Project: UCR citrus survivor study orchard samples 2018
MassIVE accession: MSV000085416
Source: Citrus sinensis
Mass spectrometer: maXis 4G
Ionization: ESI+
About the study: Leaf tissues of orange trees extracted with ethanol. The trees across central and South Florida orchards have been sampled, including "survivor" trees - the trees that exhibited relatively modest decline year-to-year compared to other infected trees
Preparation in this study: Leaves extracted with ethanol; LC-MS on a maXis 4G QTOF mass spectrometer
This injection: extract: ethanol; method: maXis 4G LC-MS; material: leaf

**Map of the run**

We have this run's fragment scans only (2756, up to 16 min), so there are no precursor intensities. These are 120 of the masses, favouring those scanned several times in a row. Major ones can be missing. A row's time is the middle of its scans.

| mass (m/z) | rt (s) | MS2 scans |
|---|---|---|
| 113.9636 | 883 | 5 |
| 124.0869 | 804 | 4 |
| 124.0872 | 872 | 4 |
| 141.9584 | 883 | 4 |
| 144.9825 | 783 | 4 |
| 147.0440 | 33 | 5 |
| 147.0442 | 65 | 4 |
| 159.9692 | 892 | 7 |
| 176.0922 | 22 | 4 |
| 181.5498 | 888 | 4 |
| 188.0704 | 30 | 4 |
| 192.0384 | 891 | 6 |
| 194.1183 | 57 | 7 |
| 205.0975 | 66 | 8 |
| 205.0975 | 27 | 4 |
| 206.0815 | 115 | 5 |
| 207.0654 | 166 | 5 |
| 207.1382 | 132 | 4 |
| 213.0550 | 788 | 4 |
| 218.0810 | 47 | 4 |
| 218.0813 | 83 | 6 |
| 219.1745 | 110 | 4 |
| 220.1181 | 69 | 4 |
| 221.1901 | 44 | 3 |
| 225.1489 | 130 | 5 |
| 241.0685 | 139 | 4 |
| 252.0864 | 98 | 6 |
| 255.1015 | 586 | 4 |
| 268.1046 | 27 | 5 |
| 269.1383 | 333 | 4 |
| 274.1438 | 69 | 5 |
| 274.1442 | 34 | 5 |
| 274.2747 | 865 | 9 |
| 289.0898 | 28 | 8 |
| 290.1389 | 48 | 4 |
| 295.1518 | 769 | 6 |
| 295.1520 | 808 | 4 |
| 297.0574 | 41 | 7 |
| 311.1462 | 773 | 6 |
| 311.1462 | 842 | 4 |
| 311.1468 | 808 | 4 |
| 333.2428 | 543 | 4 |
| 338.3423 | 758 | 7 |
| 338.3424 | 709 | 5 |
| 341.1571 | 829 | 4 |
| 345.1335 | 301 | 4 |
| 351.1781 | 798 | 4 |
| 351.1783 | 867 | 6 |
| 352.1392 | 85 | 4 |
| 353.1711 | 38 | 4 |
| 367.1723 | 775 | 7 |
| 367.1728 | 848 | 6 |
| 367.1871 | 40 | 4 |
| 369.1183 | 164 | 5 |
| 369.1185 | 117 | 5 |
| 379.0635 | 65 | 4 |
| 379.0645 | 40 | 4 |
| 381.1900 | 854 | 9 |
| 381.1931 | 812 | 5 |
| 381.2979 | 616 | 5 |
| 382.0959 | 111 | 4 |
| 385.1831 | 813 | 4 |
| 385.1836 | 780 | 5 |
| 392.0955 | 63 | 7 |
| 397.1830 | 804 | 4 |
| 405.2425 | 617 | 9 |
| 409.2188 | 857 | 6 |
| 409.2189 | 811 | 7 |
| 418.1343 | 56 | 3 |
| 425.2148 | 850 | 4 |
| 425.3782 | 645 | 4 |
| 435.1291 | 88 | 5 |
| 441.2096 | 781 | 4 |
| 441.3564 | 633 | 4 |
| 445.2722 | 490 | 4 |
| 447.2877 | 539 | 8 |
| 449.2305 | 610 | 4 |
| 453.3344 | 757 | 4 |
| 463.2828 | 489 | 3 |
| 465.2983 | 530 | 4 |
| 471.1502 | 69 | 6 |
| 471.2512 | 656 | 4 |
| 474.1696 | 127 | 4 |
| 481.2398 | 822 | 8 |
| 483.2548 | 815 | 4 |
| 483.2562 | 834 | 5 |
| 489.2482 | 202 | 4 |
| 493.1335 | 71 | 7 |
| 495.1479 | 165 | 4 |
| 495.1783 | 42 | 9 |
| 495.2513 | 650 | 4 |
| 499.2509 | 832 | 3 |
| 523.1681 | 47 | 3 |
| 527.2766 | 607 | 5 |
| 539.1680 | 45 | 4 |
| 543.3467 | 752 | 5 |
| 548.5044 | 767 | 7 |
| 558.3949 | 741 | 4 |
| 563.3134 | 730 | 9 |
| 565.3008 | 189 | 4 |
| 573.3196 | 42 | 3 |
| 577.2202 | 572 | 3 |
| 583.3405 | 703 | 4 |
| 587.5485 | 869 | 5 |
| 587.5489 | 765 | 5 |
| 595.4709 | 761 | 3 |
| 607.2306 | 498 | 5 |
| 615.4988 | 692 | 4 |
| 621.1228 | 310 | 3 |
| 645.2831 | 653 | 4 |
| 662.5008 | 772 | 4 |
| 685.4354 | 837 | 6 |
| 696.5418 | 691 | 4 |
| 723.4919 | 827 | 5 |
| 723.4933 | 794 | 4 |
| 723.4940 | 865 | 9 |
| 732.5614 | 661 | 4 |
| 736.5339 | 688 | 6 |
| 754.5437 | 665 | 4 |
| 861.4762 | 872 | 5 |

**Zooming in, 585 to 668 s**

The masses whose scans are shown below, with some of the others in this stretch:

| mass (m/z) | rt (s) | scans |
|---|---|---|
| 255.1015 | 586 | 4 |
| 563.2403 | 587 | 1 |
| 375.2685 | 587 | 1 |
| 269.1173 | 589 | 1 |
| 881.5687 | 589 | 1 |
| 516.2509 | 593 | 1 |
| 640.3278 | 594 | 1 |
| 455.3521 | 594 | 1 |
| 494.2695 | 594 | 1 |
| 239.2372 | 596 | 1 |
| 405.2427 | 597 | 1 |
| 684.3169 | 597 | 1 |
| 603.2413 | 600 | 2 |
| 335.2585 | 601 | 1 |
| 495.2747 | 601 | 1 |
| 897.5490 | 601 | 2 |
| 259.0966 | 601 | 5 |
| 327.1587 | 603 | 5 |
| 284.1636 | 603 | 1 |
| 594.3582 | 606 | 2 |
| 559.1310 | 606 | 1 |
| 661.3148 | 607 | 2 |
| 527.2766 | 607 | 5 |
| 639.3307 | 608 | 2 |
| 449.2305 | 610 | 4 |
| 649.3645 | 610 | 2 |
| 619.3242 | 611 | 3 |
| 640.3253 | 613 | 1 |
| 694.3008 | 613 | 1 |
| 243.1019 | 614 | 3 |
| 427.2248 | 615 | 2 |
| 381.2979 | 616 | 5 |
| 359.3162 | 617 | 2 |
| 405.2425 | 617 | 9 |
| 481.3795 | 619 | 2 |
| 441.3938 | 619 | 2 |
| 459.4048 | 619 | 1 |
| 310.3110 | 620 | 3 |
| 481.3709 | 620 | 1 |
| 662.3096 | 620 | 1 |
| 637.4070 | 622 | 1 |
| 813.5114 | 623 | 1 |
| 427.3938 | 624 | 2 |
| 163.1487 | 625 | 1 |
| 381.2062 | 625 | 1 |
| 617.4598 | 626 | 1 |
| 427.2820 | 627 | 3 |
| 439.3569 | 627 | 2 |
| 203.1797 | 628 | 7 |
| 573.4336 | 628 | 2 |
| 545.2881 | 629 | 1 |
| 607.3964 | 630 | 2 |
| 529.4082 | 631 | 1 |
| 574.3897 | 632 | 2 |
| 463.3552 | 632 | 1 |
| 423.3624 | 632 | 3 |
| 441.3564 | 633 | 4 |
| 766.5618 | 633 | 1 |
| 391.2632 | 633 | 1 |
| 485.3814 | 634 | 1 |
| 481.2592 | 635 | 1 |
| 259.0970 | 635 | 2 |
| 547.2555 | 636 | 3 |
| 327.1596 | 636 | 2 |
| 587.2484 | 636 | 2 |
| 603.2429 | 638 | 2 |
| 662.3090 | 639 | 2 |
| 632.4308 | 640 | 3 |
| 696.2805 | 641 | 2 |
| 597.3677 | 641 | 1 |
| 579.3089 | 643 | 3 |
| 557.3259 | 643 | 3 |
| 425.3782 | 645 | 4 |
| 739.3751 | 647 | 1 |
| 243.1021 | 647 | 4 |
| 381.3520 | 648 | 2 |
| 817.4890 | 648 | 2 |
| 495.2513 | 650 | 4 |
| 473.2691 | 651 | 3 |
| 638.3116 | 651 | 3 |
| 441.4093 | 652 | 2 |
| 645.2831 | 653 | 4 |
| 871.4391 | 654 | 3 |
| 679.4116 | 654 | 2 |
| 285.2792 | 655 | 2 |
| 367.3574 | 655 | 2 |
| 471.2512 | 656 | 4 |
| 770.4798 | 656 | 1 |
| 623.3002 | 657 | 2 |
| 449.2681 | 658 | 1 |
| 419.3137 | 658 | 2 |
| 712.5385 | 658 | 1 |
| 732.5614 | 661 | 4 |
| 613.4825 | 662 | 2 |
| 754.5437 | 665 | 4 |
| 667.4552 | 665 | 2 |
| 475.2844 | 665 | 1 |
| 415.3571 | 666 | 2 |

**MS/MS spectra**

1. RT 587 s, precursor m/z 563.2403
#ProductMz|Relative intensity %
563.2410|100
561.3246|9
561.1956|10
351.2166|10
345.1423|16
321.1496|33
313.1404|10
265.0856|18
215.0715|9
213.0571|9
Formula: undetermined. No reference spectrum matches.

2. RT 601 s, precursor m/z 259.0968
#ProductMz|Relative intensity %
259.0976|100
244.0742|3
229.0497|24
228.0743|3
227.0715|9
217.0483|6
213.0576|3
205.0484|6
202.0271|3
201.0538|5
Assigned product ions: 229.0497 C13H9O4+, 227.0715 C14H11O3+, 201.0538 C12H9O3+. The ion is C15H15O4+. (p = 1.00) Class: Coumarins and derivatives.

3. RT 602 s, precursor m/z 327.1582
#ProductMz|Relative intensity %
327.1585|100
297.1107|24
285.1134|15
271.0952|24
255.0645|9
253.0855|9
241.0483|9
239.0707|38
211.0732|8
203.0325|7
Fragment formulas: 271.0952 C16H15O4+, 239.0707 C15H11O3+. Likely formula C20H22O4 ([M+H]+, ion C20H23O4+). (p = 0.98).
Possible structures for C20H22O4 [M+H]+ (probability): Dentatin, C=CC(C)(C)c1c2c(c(OC)c3ccc(=O)oc13)C=CC(C)(C)O2: 29% | C=CC(C)(C)c1c(OC)c2c(c3ccc(=O)oc13)OC(C)(C)C=C2: 17% | none of these: 54%

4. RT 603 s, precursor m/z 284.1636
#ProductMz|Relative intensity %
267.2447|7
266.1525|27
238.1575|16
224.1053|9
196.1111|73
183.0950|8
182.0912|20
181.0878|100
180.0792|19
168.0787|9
Losses from the precursor: H2O to 266.1525, CH2O2 to 238.1575. The ion is C18H22NO2+. This scan alone may not settle the call. (p = 0.93)

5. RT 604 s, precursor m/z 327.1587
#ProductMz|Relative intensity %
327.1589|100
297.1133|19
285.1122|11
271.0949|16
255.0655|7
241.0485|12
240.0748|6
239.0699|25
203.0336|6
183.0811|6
Peaks explained: 297.1133 C18H17O4+, 239.0699 C15H11O3+. Likely formula C20H22O4 ([M+H]+, ion C20H23O4+). (p = 0.97).
Possible structures for C20H22O4 [M+H]+ (probability): Dentatin, C=CC(C)(C)c1c2c(c(OC)c3ccc(=O)oc13)C=CC(C)(C)O2: 29% | C=CC(C)(C)c1c(OC)c2c(c3ccc(=O)oc13)OC(C)(C)C=C2: 17% | none of these: 54%

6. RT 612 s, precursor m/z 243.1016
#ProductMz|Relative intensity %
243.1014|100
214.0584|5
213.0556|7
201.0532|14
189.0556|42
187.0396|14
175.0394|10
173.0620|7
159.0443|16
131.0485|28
Fragments: 189.0556 C11H9O3+, 131.0485 C9H7O+. The ion is C15H15O3+. (p = 1.00) Class: Coumarins and derivatives.

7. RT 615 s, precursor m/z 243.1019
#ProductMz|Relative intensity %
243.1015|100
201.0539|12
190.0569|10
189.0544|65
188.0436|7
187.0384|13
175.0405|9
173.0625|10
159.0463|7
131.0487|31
Assigned product ions: 189.0544 C11H9O3+, 187.0384 C11H7O3+, 131.0487 C9H7O+. The ion is C15H15O3+. (p = 1.00) Class: Coumarins and derivatives.

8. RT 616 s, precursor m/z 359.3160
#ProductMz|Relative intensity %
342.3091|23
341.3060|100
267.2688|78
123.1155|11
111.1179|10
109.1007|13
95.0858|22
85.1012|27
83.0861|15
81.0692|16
Peaks explained: 341.3060 C21H41O3+, 267.2688 C18H35O+. Tentative: MG 18:0 (C21H42O4, [M+H]+). Belongs to monoacylglycerol.

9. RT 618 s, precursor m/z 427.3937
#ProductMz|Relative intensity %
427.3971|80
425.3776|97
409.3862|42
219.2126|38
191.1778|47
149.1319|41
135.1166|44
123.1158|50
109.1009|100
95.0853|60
Formula candidates: C30H51O+ 0.88. If C30H51O+: fragments: 149.1319 C11H17+, 135.1166 C10H15+, 109.1009 C8H13+, 95.0853 C7H11+. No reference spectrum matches.

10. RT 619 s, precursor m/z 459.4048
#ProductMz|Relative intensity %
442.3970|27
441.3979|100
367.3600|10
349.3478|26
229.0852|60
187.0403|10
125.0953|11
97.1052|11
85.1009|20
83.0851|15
Low-mass fragments fit 85.1009 C6H13+, 83.0851 C6H11+. Formula: undetermined. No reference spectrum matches.

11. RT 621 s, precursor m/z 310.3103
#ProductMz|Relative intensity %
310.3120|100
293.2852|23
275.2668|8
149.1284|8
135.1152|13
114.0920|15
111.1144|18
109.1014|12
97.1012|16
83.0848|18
Fragments: 293.2852 C20H37O+, 114.0920 C6H12NO+, 97.1012 C7H13+, 83.0848 C6H11+. Tentatively the lipid FA 20:1 amide (C20H39NO, [M+H]+).

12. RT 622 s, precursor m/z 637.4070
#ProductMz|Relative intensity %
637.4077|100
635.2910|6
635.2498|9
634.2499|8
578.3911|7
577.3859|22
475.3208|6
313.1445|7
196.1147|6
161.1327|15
Losses from the precursor: C2H4O2 to 577.3859. Assigned ions: 475.3208 C30H44NaO3+, 313.1445 C19H21O4+, 161.1327 C12H17+. Ion formula probably C37H58NaO7+.

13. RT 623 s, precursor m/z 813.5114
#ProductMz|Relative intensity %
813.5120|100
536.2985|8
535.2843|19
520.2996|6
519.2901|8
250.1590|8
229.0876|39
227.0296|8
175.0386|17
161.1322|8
Ion formula probably C45H74NaO11+. This scan alone may not settle the call.

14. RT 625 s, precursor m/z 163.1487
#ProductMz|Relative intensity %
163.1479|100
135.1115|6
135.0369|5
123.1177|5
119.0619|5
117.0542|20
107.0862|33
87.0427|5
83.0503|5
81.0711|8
Losses from the precursor: C4H8 to 107.0862. Assigned product ions: 123.1177 C9H15+, 107.0862 C8H11+. Ion formula probably C12H19+.

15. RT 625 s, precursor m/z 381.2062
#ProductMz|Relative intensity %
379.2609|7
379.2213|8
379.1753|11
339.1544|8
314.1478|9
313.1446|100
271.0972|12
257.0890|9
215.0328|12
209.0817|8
Losses from the precursor: C5H8 to 313.1446. Peaks explained: 313.1446 C19H21O4+, 271.0972 C16H15O4+, 215.0328 C12H7O4+. Ion formula probably C24H29O4+. (p = 0.62).
Possible structures for C24H28O4 [M+H]+ (probability): Ponfolin, C=CC(C)(C)Oc1c2c(c(C(C)(C)C=C)c3oc(=O)ccc13)OC(C)(C)C=C2: 20% | Kinocoumarin, C=CC(C)(C)C1=Cc2c(c(C(C)(C)C=C)c3oc(=O)ccc3c2O)OC1(C)C: 8% | CCC(=O)Oc1ccc(C2(C)CC(C)(C)c3ccc(OC(=O)CC)cc32)cc1: 4% | none of these: 68%

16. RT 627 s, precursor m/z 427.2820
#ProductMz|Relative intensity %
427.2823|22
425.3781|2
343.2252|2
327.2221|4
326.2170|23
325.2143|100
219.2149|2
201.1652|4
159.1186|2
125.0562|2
Likely formula C25H40O4 ([M+Na]+, ion C25H40NaO4+). (p = 0.93).
Possible structures for C25H40O4 [M+Na]+ (probability): CCC(C)C(=O)OC1CC(C)CC2C(C)=CC(C)C(CCC3CCCC(=O)O3)C12: 6% | CCC(C)C(=O)OC12CC3CC(C4(O)CCCC4)(C1)CC(C1(O)CCCC1)(C3)C2: 4% | none of these: 90%

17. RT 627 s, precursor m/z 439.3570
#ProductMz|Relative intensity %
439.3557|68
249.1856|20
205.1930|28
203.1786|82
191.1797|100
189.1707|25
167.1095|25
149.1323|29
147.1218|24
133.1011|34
Peaks explained: 203.1786 C15H23+, 191.1797 C14H23+, 149.1323 C11H17+, 133.1011 C10H13+. The ion is C30H47O2+. (p = 1.00). Class: Prenol lipids.
Possible structures for C30H48O3 [M+H-H2O]+ (probability): Maprounic acid b805169k075, CC1CCC2(C)CCC3(C)C(=CCC4C5(C)CCC(O)C(C)(C)C5CCC43C)C2C1C(=O)O: 18% | Ursolic acid (Malol), CC1CC(C(=O)O)C2CCC3(C)C(=CCC4C5(C)CCC(O)C(C)(C)C5CCC43C)C2C1C: 8% | Dulcioic acid, CC1C(C(=O)O)CCC2(C)CCC3(C)C(=CCC4C5(C)CCC(O)C(C)(C)C5CCC43C)C12: 5% | none of these: 69%

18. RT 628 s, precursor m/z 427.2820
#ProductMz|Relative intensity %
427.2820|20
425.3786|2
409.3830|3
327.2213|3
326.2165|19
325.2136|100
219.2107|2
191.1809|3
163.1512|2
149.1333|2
Likely formula C25H40O4 ([M+Na]+, ion C25H40NaO4+). (p = 0.92).
Possible structures for C25H40O4 [M+Na]+ (probability): CCC(C)C(=O)OC1CC(C)CC2C(C)=CC(C)C(CCC3CCCC(=O)O3)C12: 6% | CCC(C)C(=O)OC12CC3CC(C4(O)CCCC4)(C1)CC(C1(O)CCCC1)(C3)C2: 4% | none of these: 90%

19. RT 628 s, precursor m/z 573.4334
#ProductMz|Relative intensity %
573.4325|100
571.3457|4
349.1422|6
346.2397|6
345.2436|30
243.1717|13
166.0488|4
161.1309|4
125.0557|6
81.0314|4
Ion formula probably C30H62NaO8+. Another ion of the same compound would help confirm this.

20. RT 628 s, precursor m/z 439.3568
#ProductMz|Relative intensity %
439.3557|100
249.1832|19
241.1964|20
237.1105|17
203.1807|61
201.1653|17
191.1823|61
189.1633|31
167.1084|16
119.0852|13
Assigned product ions: 189.1633 C14H21+, 119.0852 C9H11+. The ion is C30H47O2+.

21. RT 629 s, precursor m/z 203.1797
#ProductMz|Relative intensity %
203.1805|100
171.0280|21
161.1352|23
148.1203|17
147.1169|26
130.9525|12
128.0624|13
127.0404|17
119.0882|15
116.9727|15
Losses from the precursor: C4H8 to 147.1169. Ion formula probably C15H23+.

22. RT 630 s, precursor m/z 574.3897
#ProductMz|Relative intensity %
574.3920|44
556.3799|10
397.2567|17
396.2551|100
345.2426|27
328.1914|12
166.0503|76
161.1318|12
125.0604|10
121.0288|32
Low-mass fragments fit 161.1318 C12H17+, 125.0604 C7H9O2+. Formula: undetermined. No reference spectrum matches.

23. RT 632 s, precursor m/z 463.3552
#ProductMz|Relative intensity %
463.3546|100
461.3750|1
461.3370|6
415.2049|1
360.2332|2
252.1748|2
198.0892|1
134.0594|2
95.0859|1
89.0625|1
Low-mass fragments fit 95.0859 C7H11+. Formula: undetermined. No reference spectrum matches.

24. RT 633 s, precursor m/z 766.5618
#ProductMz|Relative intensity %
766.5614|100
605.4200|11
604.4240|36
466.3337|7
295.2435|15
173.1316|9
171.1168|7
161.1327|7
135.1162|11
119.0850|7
Low-mass fragments fit 173.1316 C13H17+, 171.1168 C13H15+, 161.1327 C12H17+, 135.1162 C10H15+, 119.0850 C9H11+. Formula: undetermined. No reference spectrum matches.

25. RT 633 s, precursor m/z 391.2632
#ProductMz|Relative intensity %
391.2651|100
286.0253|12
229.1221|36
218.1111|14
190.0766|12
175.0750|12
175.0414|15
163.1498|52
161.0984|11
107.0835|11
Formula: undetermined. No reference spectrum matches.

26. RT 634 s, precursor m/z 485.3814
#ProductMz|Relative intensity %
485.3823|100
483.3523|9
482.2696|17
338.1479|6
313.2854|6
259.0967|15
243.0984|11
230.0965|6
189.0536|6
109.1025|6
Ion formula probably C26H54NaO6+. Another ion of the same compound would help confirm this.

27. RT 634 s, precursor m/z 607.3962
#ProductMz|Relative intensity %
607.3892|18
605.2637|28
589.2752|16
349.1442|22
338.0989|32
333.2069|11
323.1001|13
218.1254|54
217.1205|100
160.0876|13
Formula: undetermined. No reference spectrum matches.

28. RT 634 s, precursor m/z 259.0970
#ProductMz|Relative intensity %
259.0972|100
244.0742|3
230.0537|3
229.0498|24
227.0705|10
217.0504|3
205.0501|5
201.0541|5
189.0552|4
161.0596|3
Assigned product ions: 229.0498 C13H9O4+, 227.0705 C14H11O3+, 205.0501 C11H9O4+, 201.0541 C12H9O3+. The ion is C15H15O4+. (p = 1.00) Class: Coumarins and derivatives.

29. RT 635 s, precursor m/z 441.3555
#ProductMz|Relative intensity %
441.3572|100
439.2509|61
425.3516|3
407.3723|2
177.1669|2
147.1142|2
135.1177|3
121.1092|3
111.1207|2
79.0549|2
Ion formula probably C24H50NaO5+. Another ion of the same compound would help confirm this.

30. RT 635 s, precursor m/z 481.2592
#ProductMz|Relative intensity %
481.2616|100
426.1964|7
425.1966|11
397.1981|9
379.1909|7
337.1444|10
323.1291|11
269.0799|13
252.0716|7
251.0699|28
Losses from the precursor: C4H8 to 425.1966. Formula: undetermined. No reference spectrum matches.

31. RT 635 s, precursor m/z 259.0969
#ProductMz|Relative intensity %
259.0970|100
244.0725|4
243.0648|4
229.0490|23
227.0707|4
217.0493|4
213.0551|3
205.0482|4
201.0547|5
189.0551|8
The ion is C15H15O4+. (p = 1.00) Class: Coumarins and derivatives.

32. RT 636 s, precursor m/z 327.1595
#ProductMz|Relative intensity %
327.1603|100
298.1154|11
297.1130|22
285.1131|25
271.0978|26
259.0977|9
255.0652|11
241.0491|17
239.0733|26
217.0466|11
Losses from the precursor: C3H6 to 285.1131, C4H8 to 271.0978, C5H8 to 259.0977. The ion is C20H23O4+. This scan alone may not settle the call.

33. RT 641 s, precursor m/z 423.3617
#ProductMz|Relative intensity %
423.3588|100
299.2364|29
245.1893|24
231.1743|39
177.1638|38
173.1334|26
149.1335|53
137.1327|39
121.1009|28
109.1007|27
Low-mass fragments fit 173.1334 C13H17+, 137.1327 C10H17+, 121.1009 C9H13+, 109.1007 C8H13+. Formula: undetermined. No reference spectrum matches.

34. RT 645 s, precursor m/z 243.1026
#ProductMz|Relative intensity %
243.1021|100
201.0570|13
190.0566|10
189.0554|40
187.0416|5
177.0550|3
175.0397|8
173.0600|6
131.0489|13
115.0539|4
The ion is C15H15O3+. (p = 1.00) Class: Coumarins and derivatives.

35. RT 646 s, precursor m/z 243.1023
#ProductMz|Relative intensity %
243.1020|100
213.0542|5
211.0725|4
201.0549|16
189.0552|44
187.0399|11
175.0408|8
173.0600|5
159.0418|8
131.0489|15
Fragments: 213.0542 C13H9O3+, 201.0549 C12H9O3+, 189.0552 C11H9O3+, 187.0399 C11H7O3+, 173.0600 C11H9O2+, 131.0489 C9H7O+. The ion is C15H15O3+. (p = 1.00) Class: Coumarins and derivatives.

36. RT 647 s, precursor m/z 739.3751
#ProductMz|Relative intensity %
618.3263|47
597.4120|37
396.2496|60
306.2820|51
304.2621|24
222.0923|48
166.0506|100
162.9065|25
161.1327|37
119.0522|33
Low-mass fragments fit 161.1327 C12H17+. Formula: undetermined. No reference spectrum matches.

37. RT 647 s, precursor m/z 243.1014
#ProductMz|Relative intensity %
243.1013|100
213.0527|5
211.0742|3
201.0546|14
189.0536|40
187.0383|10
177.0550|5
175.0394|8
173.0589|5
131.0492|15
Assigned ions: 201.0546 C12H9O3+, 189.0536 C11H9O3+, 131.0492 C9H7O+. The ion is C15H15O3+. (p = 1.00) Class: Coumarins and derivatives.

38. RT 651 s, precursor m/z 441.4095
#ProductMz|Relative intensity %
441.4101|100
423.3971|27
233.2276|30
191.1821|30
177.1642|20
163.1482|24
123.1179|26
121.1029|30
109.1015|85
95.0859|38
Assigned ions: 423.3971 C31H51+, 233.2276 C17H29+, 177.1642 C13H21+, 163.1482 C12H19+, 109.1015 C8H13+, 95.0859 C7H11+. The ion is C31H53O+. (p = 0.97).
Possible structures for C31H52O [M+H]+ (probability): CCC12CCC(C)C(C)C1C1=CCC3C4(C)CCC(O)C(C)(C)C4CCC3(C)C1(C)CC2: 14% | Agrostophyllinol, C=C(CCC(C)C1CCC2(C)C3CCC4C(C)(CCC(O)C4(C)C)C3=CCC12C)C(C)C: 11% | CC1CCC2(C)C(C)CC3(C)C(=CCC4C5(C)CCC(O)C(C)(C)C5CCC43C)C2C1C: 5% | none of these: 70%

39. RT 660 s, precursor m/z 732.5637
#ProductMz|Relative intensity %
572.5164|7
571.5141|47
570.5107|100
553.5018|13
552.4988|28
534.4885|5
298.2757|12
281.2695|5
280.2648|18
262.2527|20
Assigned ions: 570.5107 C34H68NO5+, 552.4988 C34H66NO4+, 280.2648 C18H34NO+, 262.2527 C18H32N+. Likely formula C40H77NO10 ([M+H]+, ion C40H78NO10+). (p = 0.97) Class: Sphingolipids.

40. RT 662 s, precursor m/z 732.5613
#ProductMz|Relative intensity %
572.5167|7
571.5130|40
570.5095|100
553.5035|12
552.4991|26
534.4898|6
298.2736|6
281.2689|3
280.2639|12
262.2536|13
Assigned product ions: 570.5095 C34H68NO5+, 552.4991 C34H66NO4+, 534.4898 C34H64NO3+, 298.2736 C18H36NO2+, 280.2639 C18H34NO+, 262.2536 C18H32N+. Likely formula C40H77NO10 ([M+H]+, ion C40H78NO10+). (p = 0.96) Class: Sphingolipids.

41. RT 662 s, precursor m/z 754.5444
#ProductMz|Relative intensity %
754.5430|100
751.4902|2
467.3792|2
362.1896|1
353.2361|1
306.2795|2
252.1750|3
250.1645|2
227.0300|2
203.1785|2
Comes out with scan 39, and together they fit one molecule, C40H77NO10, as [M+H]+ there and [M+Na]+ here. Tentatively the lipid HexCer 34:1;O4 (C40H77NO10, [M+Na]+). This scan alone may not settle the call. (p = 0.68)

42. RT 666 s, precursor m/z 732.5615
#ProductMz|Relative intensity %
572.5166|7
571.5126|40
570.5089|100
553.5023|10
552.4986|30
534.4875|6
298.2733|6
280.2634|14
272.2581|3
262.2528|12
Comes out with scan 41, and together they fit one molecule, C40H77NO10, as [M+Na]+ there and [M+H]+ here. So this ion is probably C40H78NO10+.

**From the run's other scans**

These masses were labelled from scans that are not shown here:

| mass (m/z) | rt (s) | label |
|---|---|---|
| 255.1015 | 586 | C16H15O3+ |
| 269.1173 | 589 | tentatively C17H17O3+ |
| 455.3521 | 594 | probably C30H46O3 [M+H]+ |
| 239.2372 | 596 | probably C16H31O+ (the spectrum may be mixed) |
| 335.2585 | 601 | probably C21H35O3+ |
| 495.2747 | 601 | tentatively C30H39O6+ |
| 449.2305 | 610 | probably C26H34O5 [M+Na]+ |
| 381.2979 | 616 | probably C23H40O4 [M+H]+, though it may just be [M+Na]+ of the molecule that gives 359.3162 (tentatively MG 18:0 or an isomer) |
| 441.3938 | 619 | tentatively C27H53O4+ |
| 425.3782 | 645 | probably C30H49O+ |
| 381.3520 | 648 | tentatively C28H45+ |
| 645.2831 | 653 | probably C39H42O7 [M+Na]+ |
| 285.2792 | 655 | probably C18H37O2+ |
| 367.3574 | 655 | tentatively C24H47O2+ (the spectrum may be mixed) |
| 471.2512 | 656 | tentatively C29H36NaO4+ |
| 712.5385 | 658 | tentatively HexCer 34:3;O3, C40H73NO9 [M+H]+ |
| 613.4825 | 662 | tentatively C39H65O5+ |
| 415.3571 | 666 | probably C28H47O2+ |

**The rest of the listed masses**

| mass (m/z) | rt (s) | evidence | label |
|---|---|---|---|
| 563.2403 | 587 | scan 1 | unlabelled |
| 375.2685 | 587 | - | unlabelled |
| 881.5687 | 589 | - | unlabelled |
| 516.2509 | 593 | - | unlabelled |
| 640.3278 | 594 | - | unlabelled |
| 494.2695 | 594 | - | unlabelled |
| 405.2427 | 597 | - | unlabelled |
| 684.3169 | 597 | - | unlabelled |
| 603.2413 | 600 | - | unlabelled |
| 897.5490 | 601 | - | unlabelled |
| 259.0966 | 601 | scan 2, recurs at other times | C15H15O4+ (perhaps background, or a peak's tail) |
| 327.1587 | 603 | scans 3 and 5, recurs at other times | probably C20H22O4 [M+H]+ (perhaps background, or a peak's tail) |
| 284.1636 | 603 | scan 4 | probably C18H22NO2+ |
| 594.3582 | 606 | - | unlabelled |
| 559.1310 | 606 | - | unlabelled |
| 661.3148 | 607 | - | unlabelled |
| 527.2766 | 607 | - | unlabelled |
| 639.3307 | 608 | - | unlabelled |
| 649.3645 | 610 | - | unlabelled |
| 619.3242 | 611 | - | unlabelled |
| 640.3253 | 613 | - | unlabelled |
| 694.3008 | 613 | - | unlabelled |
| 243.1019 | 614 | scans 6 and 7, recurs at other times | C15H15O3+ (perhaps background, or a peak's tail) |
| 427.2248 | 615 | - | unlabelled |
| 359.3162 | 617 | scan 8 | tentatively MG 18:0 or an isomer, C21H42O4 [M+H]+ |
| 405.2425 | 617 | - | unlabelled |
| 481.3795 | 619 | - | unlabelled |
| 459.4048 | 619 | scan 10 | unlabelled |
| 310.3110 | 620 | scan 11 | tentatively FA 20:1 amide, C20H39NO [M+H]+ |
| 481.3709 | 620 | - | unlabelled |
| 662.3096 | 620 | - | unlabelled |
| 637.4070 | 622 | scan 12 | tentatively C37H58NaO7+ |
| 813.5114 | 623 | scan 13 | tentatively C45H74NaO11+ |
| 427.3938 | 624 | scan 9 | unlabelled |
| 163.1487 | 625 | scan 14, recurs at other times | tentatively C12H19+ (perhaps background, or a peak's tail) |
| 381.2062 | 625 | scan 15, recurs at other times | tentatively C24H29O4+ (perhaps background, or a peak's tail) |
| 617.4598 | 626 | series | likely a PEG-type polymer or detergent, one of a series 44.026 Da apart in neutral mass |
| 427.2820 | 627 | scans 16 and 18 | probably C25H40O4 [M+Na]+ |
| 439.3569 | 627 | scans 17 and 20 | C30H47O2+ |
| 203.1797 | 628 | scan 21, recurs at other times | tentatively C15H23+ (perhaps background, or a peak's tail) |
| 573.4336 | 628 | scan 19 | tentatively C30H62NaO8+, in a PEG-type series, so probably a contaminant |
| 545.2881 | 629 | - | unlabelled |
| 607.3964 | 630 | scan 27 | unlabelled |
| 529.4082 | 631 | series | likely a PEG-type polymer or detergent, one of a series 44.026 Da apart in neutral mass |
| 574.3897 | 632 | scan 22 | unlabelled |
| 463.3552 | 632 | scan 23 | unlabelled |
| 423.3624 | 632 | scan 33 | unlabelled |
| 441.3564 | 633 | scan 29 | tentatively C24H50NaO5+, in a PEG-type series, so probably a contaminant |
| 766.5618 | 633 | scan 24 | unlabelled |
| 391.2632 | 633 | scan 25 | unlabelled |
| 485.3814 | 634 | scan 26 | tentatively C26H54NaO6+, in a PEG-type series, so probably a contaminant |
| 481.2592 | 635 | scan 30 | unlabelled |
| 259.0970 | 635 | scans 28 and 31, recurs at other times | C15H15O4+ (perhaps background, or a peak's tail) |
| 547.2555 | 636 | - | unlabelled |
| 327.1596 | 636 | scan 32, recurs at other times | probably C20H23O4+ (perhaps background, or a peak's tail) |
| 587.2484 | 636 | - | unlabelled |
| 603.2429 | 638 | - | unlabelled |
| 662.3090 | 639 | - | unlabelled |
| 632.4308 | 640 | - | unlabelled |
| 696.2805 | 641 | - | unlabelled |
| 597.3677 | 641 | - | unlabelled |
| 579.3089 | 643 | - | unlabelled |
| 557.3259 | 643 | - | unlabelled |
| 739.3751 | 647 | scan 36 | unlabelled |
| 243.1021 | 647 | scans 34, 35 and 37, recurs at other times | C15H15O3+ (perhaps background, or a peak's tail) |
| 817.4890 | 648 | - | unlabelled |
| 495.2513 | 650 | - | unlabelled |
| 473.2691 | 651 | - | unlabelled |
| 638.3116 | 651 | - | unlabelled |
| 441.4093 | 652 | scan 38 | C31H53O+ |
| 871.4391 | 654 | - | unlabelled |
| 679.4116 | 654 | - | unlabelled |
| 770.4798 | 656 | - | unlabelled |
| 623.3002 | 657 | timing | probably [M+H]+ of the molecule that gives 645.2831 (C39H42O7) |
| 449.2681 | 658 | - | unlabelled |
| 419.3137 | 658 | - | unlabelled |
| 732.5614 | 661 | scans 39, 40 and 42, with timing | probably [M+H]+ of the molecule that gives 754.5437 (tentatively HexCer 34:1;O4) |
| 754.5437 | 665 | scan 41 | tentatively HexCer 34:1;O4, C40H77NO10 [M+Na]+ |
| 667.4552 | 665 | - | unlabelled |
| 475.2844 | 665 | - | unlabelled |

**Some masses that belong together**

- At 653 s, 2 masses probably come from one molecule, C39H42O7: 645.2831 [M+Na]+ and 623.3002 [M+H]+.
- At 665 s, 2 masses probably come from one molecule, tentatively HexCer 34:1;O4 (C40H77NO10): 754.5437 [M+Na]+ and 732.5614 [M+H]+.